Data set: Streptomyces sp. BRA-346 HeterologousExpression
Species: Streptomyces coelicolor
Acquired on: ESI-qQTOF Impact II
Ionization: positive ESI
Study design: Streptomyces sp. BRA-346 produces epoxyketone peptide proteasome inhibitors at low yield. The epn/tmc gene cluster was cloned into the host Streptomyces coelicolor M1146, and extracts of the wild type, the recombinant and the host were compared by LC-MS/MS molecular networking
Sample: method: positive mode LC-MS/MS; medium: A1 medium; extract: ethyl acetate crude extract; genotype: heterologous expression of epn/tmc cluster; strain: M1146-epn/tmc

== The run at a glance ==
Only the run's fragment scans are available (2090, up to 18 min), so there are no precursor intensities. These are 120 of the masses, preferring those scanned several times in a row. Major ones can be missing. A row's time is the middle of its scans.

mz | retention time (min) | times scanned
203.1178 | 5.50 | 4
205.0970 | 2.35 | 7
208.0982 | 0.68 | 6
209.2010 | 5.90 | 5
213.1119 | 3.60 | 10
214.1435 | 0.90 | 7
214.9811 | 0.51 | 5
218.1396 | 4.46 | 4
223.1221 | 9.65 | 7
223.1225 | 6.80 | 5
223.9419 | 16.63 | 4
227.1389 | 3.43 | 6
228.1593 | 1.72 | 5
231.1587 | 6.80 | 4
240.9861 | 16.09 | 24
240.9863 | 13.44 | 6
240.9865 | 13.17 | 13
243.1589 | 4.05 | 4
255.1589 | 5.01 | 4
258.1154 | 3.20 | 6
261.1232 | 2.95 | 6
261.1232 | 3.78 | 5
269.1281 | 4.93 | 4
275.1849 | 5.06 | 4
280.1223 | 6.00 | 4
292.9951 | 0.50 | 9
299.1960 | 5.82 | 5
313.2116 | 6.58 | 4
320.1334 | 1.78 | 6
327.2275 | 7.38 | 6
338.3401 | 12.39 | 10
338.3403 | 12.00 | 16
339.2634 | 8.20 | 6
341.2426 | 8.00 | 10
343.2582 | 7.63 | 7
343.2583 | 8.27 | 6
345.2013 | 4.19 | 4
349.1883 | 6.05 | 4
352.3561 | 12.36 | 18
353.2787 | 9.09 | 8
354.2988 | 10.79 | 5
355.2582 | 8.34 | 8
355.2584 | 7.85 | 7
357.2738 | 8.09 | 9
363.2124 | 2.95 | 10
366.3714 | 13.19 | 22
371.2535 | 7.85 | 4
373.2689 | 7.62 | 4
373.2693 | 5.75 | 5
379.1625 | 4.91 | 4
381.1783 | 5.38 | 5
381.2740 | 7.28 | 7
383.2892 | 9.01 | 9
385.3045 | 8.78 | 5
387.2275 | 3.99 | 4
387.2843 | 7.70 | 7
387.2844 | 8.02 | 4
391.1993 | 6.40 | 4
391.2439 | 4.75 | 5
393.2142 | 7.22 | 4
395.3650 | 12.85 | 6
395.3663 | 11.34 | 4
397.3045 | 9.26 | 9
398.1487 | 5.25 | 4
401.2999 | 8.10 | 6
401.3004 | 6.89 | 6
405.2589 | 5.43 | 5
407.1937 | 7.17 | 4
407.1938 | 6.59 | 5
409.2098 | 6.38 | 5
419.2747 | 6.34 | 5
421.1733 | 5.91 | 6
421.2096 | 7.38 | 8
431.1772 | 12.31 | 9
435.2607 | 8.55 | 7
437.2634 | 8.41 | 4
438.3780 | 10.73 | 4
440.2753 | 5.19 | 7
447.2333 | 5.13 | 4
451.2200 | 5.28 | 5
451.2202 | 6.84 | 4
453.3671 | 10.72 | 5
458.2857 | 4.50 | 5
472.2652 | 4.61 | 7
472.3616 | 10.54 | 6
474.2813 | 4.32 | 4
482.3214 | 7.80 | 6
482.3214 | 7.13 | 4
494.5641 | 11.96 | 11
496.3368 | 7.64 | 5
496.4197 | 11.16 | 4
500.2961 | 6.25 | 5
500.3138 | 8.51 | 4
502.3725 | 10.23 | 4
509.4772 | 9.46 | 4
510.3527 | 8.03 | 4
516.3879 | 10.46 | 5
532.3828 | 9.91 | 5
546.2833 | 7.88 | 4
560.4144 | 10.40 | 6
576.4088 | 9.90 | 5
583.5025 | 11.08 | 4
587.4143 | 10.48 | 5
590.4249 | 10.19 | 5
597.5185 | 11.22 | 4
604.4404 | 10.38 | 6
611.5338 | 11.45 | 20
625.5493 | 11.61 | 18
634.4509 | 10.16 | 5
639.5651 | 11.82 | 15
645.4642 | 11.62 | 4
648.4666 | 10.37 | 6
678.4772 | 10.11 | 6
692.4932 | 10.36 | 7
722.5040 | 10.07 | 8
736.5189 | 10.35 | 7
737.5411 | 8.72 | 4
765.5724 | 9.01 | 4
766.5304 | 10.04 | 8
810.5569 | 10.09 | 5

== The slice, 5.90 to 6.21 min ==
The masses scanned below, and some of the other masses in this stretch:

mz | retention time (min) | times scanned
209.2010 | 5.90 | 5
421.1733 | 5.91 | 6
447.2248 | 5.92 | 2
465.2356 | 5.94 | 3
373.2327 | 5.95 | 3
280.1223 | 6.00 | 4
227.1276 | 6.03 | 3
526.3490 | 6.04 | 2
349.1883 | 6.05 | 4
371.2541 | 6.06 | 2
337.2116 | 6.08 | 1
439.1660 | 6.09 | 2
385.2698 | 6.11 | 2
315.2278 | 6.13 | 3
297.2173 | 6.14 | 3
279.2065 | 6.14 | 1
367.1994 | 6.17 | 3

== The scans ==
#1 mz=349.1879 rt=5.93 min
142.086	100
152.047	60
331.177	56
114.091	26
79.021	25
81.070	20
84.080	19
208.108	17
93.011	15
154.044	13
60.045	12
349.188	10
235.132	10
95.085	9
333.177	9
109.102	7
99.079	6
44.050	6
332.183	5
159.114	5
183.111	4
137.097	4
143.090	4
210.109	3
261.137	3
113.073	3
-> Losses from the precursor: H2O to 331.177. By mass alone: 109.102 C8H13+, 84.080 C5H10N+, 60.045 C2H6NO+, 44.050 C2H6N+. Often a marker: 84.080 (lysine or pipecolate immonium); isomers are possible.

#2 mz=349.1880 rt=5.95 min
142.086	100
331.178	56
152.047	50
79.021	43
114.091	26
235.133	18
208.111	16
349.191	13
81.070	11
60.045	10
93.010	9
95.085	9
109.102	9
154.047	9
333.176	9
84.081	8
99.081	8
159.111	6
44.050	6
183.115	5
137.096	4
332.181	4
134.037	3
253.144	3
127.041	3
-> Losses from the precursor: H2O to 331.178. By mass alone: 109.102 C8H13+, 84.081 C5H10N+, 81.070 C6H9+, 60.045 C2H6NO+, 44.050 C2H6N+.

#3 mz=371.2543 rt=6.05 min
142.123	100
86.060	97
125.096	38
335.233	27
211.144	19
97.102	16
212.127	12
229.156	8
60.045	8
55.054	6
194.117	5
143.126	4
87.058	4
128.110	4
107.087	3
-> Tentative composition C19H35N2O5+. Confidence 0.51.
Peak assignments: 335.233 = C19H31N2O3+ | 229.156 = C11H21N2O3+ | 212.127 = C11H18NO3+ | 211.144 = C11H19N2O2+ | 194.117 = C11H16NO2+ | 142.123 = C8H16NO+ | 125.096 = C8H13O+ | 97.102 = C7H13+ | 86.060 = C4H8NO+ | 60.045 = C2H6NO+ | 55.054 = C4H7+

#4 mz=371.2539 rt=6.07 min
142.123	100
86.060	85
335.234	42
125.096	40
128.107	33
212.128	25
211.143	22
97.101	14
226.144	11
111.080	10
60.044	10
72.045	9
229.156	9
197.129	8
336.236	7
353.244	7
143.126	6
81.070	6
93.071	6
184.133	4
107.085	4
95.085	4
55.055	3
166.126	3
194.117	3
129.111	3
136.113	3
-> Tentative composition C19H35N2O5+. Confidence 0.51.
Peak assignments: 353.244 = C19H33N2O4+ | 335.234 = C19H31N2O3+ | 226.144 = C12H20NO3+ | 212.128 = C11H18NO3+ | 211.143 = C11H19N2O2+ | 197.129 = C10H17N2O2+ | 184.133 = C10H18NO2+ | 142.123 = C8H16NO+ | 128.107 = C7H14NO+ | 125.096 = C8H13O+ | 111.080 = C7H11O+ | 107.085 = C8H11+ | 97.101 = C7H13+ | 93.071 = C7H9+ | 86.060 = C4H8NO+ | 81.070 = C6H9+ | 72.045 = C3H6NO+ | 60.044 = C2H6NO+

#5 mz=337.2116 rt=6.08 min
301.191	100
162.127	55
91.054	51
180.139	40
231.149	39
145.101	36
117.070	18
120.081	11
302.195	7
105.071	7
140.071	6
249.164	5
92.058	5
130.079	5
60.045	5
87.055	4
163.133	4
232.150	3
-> Tentative composition C16H30N2NaO4+. Another ion of the same compound would help confirm this. Confidence 0.66.
Peak assignments: 180.139 = C11H18NO+ | 162.127 = C11H16N+ | 145.101 = C11H13+ | 140.071 = C7H10NO2+ | 120.081 = C8H10N+ | 117.070 = C9H9+ | 105.071 = C8H9+ | 91.054 = C7H7+ | 87.055 = C3H7N2O+ | 60.045 = C2H6NO+

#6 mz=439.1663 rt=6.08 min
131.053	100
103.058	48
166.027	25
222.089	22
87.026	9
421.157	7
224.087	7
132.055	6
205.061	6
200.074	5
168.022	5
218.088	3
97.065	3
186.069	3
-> Candidate ion formulas, none certain: C16H31N4O6S2+, score 0.08.

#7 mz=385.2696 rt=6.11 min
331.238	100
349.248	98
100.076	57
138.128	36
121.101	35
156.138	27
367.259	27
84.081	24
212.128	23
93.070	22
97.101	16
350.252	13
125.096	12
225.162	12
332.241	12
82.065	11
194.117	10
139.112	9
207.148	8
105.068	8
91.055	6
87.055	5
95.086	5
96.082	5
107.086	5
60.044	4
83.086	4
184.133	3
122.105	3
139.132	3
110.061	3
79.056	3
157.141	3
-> Ion C20H37N2O5+, likely [M+H]+ of C20H36N2O5; structure open. Confidence 0.96.
Peak assignments: 367.259 = C20H35N2O4+ | 349.248 = C20H33N2O3+ | 331.238 = C20H31N2O2+ | 225.162 = C17H21+ | 212.128 = C11H18NO3+ | 207.148 = C12H19N2O+ | 194.117 = C11H16NO2+ | 156.138 = C9H18NO+ | 139.112 = C9H15O+ | 138.128 = C9H16N+ | 125.096 = C8H13O+ | 121.101 = C9H13+ | 107.086 = C8H11+ | 100.076 = C5H10NO+ | 97.101 = C7H13+ | 96.082 = C6H10N+ | 95.086 = C7H11+ | 93.070 = C7H9+ | 91.055 = C7H7+ | 87.055 = C3H7N2O+ | 84.081 = C5H10N+ | 82.065 = C5H8N+ | 60.044 = C2H6NO+

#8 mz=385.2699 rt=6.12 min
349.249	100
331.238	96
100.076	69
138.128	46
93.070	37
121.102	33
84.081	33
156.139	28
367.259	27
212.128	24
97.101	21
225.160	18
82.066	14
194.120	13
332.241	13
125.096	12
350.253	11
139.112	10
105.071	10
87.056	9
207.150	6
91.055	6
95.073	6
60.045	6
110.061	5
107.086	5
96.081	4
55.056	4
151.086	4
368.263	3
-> Ion C20H37N2O5+, likely [M+H]+ of C20H36N2O5; structure open. Confidence 0.96.
Peak assignments: 367.259 = C20H35N2O4+ | 349.249 = C20H33N2O3+ | 331.238 = C20H31N2O2+ | 225.160 = C12H21N2O2+ | 212.128 = C11H18NO3+ | 207.150 = C12H19N2O+ | 156.139 = C9H18NO+ | 139.112 = C9H15O+ | 138.128 = C9H16N+ | 125.096 = C8H13O+ | 121.102 = C9H13+ | 110.061 = C6H8NO+ | 107.086 = C8H11+ | 105.071 = C8H9+ | 100.076 = C5H10NO+ | 97.101 = C7H13+ | 96.081 = C6H10N+ | 93.070 = C7H9+ | 91.055 = C7H7+ | 87.056 = C3H7N2O+ | 84.081 = C5H10N+ | 82.066 = C5H8N+ | 60.045 = C2H6NO+

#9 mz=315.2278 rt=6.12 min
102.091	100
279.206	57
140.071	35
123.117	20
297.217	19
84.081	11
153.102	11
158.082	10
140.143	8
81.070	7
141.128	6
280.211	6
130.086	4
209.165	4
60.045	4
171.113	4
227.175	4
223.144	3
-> Ion C16H31N2O4+, likely [M+H]+ of C16H30N2O4; structure open. Confidence 0.98. Class: Carboxylic acids and derivatives.
Peak assignments: 297.217 = C16H29N2O3+ | 279.206 = C16H27N2O2+ | 209.165 = C12H21N2O+ | 171.113 = C8H15N2O2+ | 158.082 = C7H12NO3+ | 153.102 = C8H13N2O+ | 141.128 = C9H17O+ | 140.143 = C9H18N+ | 140.071 = C7H10NO2+ | 130.086 = C6H12NO2+ | 123.117 = C9H15+ | 102.091 = C5H12NO+ | 84.081 = C5H10N+ | 81.070 = C6H9+ | 60.045 = C2H6NO+

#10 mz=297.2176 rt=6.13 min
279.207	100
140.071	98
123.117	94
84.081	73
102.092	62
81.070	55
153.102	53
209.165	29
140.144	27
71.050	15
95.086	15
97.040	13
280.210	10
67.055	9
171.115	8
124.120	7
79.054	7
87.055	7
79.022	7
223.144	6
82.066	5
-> Appears at about the same time as scan 9, and the two masses fit one molecule, C16H30N2O4, as [M+H]+ there and [M+H-H2O]+ here. That would make the ion C16H29N2O3+.
Peak assignments: 279.207 = C16H27N2O2+ | 223.144 = C12H19N2O2+ | 209.165 = C12H21N2O+ | 171.115 = C13H15+ | 153.102 = C8H13N2O+ | 140.144 = C9H18N+ | 140.071 = C7H10NO2+ | 123.117 = C9H15+ | 102.092 = C5H12NO+ | 97.040 = C4H5N2O+ | 95.086 = C7H11+ | 87.055 = C3H7N2O+ | 84.081 = C5H10N+ | 82.066 = C5H8N+ | 81.070 = C6H9+ | 79.054 = C6H7+ | 71.050 = C4H7O+ | 67.055 = C5H7+

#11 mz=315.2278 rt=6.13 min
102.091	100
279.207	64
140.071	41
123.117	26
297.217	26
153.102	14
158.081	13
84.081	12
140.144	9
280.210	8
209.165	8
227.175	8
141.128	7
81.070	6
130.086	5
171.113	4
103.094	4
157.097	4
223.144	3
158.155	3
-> Ion C16H31N2O4+, likely [M+H]+ of C16H30N2O4; structure open. Confidence 0.98. Class: Carboxylic acids and derivatives.
Peak assignments: 297.217 = C16H29N2O3+ | 279.207 = C16H27N2O2+ | 227.175 = C12H23N2O2+ | 209.165 = C12H21N2O+ | 171.113 = C8H15N2O2+ | 158.081 = C7H12NO3+ | 157.097 = C7H13N2O2+ | 153.102 = C8H13N2O+ | 141.128 = C9H17O+ | 140.144 = C9H18N+ | 140.071 = C7H10NO2+ | 130.086 = C6H12NO2+ | 123.117 = C9H15+ | 102.091 = C5H12NO+ | 84.081 = C5H10N+ | 81.070 = C6H9+

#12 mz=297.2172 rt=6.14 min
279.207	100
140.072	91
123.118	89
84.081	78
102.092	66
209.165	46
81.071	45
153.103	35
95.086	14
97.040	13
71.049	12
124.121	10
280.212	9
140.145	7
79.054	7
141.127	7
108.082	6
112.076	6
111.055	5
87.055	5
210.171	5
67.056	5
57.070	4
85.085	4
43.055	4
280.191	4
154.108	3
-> Appears at about the same time as scan 9, and together they fit one molecule, C16H30N2O4, as [M+H]+ there and [M+H-H2O]+ here. That would make the ion C16H29N2O3+.
Peak assignments: 279.207 = C16H27N2O2+ | 209.165 = C12H21N2O+ | 153.103 = C8H13N2O+ | 141.127 = C9H17O+ | 140.072 = C7H10NO2+ | 123.118 = C9H15+ | 112.076 = C6H10NO+ | 111.055 = C5H7N2O+ | 108.082 = C7H10N+ | 102.092 = C5H12NO+ | 97.040 = C4H5N2O+ | 95.086 = C7H11+ | 87.055 = C3H7N2O+ | 84.081 = C5H10N+ | 81.071 = C6H9+ | 79.054 = C6H7+ | 71.049 = C4H7O+ | 57.070 = C4H9+ | 43.055 = C3H7+

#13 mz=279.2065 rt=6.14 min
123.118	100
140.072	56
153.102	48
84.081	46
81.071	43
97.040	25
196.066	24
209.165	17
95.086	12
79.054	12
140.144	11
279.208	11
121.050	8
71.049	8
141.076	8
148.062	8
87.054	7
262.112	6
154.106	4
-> Appears at about the same time as scan 9, and together they fit one molecule, C16H30N2O4, as [M+H]+ there and [M+H-2H2O]+ here. So this ion is probably C16H27N2O2+.
Peak assignments: 279.208 = precursor | 209.165 = C12H21N2O+ | 153.102 = C8H13N2O+ | 140.144 = C9H18N+ | 140.072 = C7H10NO2+ | 123.118 = C9H15+ | 97.040 = C4H5N2O+ | 95.086 = C7H11+ | 87.054 = C3H7N2O+ | 84.081 = C5H10N+ | 81.071 = C6H9+ | 79.054 = C6H7+ | 71.049 = C4H7O+

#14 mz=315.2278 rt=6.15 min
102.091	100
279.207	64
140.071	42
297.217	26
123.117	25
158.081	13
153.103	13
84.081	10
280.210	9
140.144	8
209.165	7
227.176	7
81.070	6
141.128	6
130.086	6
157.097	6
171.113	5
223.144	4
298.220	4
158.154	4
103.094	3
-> Ion C16H31N2O4+, likely [M+H]+ of C16H30N2O4; structure open. Confidence 0.98. Class: Carboxylic acids and derivatives.
Peak assignments: 297.217 = C16H29N2O3+ | 279.207 = C16H27N2O2+ | 227.176 = C12H23N2O2+ | 209.165 = C12H21N2O+ | 171.113 = C8H15N2O2+ | 158.081 = C7H12NO3+ | 157.097 = C7H13N2O2+ | 153.103 = C8H13N2O+ | 141.128 = C9H17O+ | 140.144 = C9H18N+ | 140.071 = C7H10NO2+ | 130.086 = C6H12NO2+ | 123.117 = C9H15+ | 102.091 = C5H12NO+ | 84.081 = C5H10N+ | 81.070 = C6H9+

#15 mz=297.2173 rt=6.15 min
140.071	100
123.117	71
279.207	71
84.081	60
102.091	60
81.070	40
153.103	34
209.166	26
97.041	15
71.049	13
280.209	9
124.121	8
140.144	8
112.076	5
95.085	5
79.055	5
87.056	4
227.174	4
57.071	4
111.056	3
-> Comes out with scan 9, and the two masses fit one molecule, C16H30N2O4, as [M+H]+ there and [M+H-H2O]+ here. So this ion is probably C16H29N2O3+.
Peak assignments: 279.207 = C16H27N2O2+ | 209.166 = C12H21N2O+ | 153.103 = C8H13N2O+ | 140.144 = C9H18N+ | 140.071 = C7H10NO2+ | 123.117 = C9H15+ | 112.076 = C6H10NO+ | 102.091 = C5H12NO+ | 97.041 = C4H5N2O+ | 95.085 = C7H11+ | 87.056 = C3H7N2O+ | 84.081 = C5H10N+ | 81.070 = C6H9+ | 79.055 = C6H7+ | 71.049 = C4H7O+

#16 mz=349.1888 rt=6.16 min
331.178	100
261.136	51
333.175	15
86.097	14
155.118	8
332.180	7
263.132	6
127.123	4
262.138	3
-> Tentative composition C20H26N2NaO2+. Confidence 0.51.
Peak assignments: 331.178 = C20H24N2NaO+ | 155.118 = C8H15N2O+ | 127.123 = C7H15N2+ | 86.097 = C5H12N+

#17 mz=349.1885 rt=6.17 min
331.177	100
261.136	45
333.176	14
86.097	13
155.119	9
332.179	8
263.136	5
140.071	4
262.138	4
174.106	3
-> Tentative composition C20H26N2NaO2+. Confidence 0.51.
Peak assignments: 331.177 = C20H24N2NaO+ | 140.071 = C7H10NO2+ | 86.097 = C5H12N+

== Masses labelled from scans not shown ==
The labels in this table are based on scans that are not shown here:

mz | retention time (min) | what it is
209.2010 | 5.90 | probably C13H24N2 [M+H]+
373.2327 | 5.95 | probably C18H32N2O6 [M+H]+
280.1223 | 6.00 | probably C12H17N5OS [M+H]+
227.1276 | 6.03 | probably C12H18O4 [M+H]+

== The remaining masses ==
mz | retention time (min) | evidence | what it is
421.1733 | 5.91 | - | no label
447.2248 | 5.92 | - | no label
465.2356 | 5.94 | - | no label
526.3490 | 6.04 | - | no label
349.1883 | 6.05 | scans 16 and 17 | tentatively C20H26N2NaO2+
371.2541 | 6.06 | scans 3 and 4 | tentatively C19H35N2O5+
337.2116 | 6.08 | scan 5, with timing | probably [M+Na]+ of the molecule that gives 315.2278 (C16H30N2O4)
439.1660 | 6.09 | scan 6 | no label
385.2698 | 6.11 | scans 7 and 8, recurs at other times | probably C20H36N2O5 [M+H]+ (perhaps background, or a peak's tail)
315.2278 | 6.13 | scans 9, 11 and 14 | probably C16H30N2O4 [M+H]+
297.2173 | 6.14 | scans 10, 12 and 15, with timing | probably [M+H-H2O]+ of the molecule that gives 315.2278 (C16H30N2O4)
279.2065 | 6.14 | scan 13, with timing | probably [M+H-2H2O]+ of the molecule that gives 315.2278 (C16H30N2O4)
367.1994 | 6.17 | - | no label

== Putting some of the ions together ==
- At 6.13 min, 4 masses probably come from one molecule, C16H30N2O4: 315.2278 [M+H]+, 337.2116 [M+Na]+, 297.2173 [M+H-H2O]+ and 279.2065 [M+H-2H2O]+.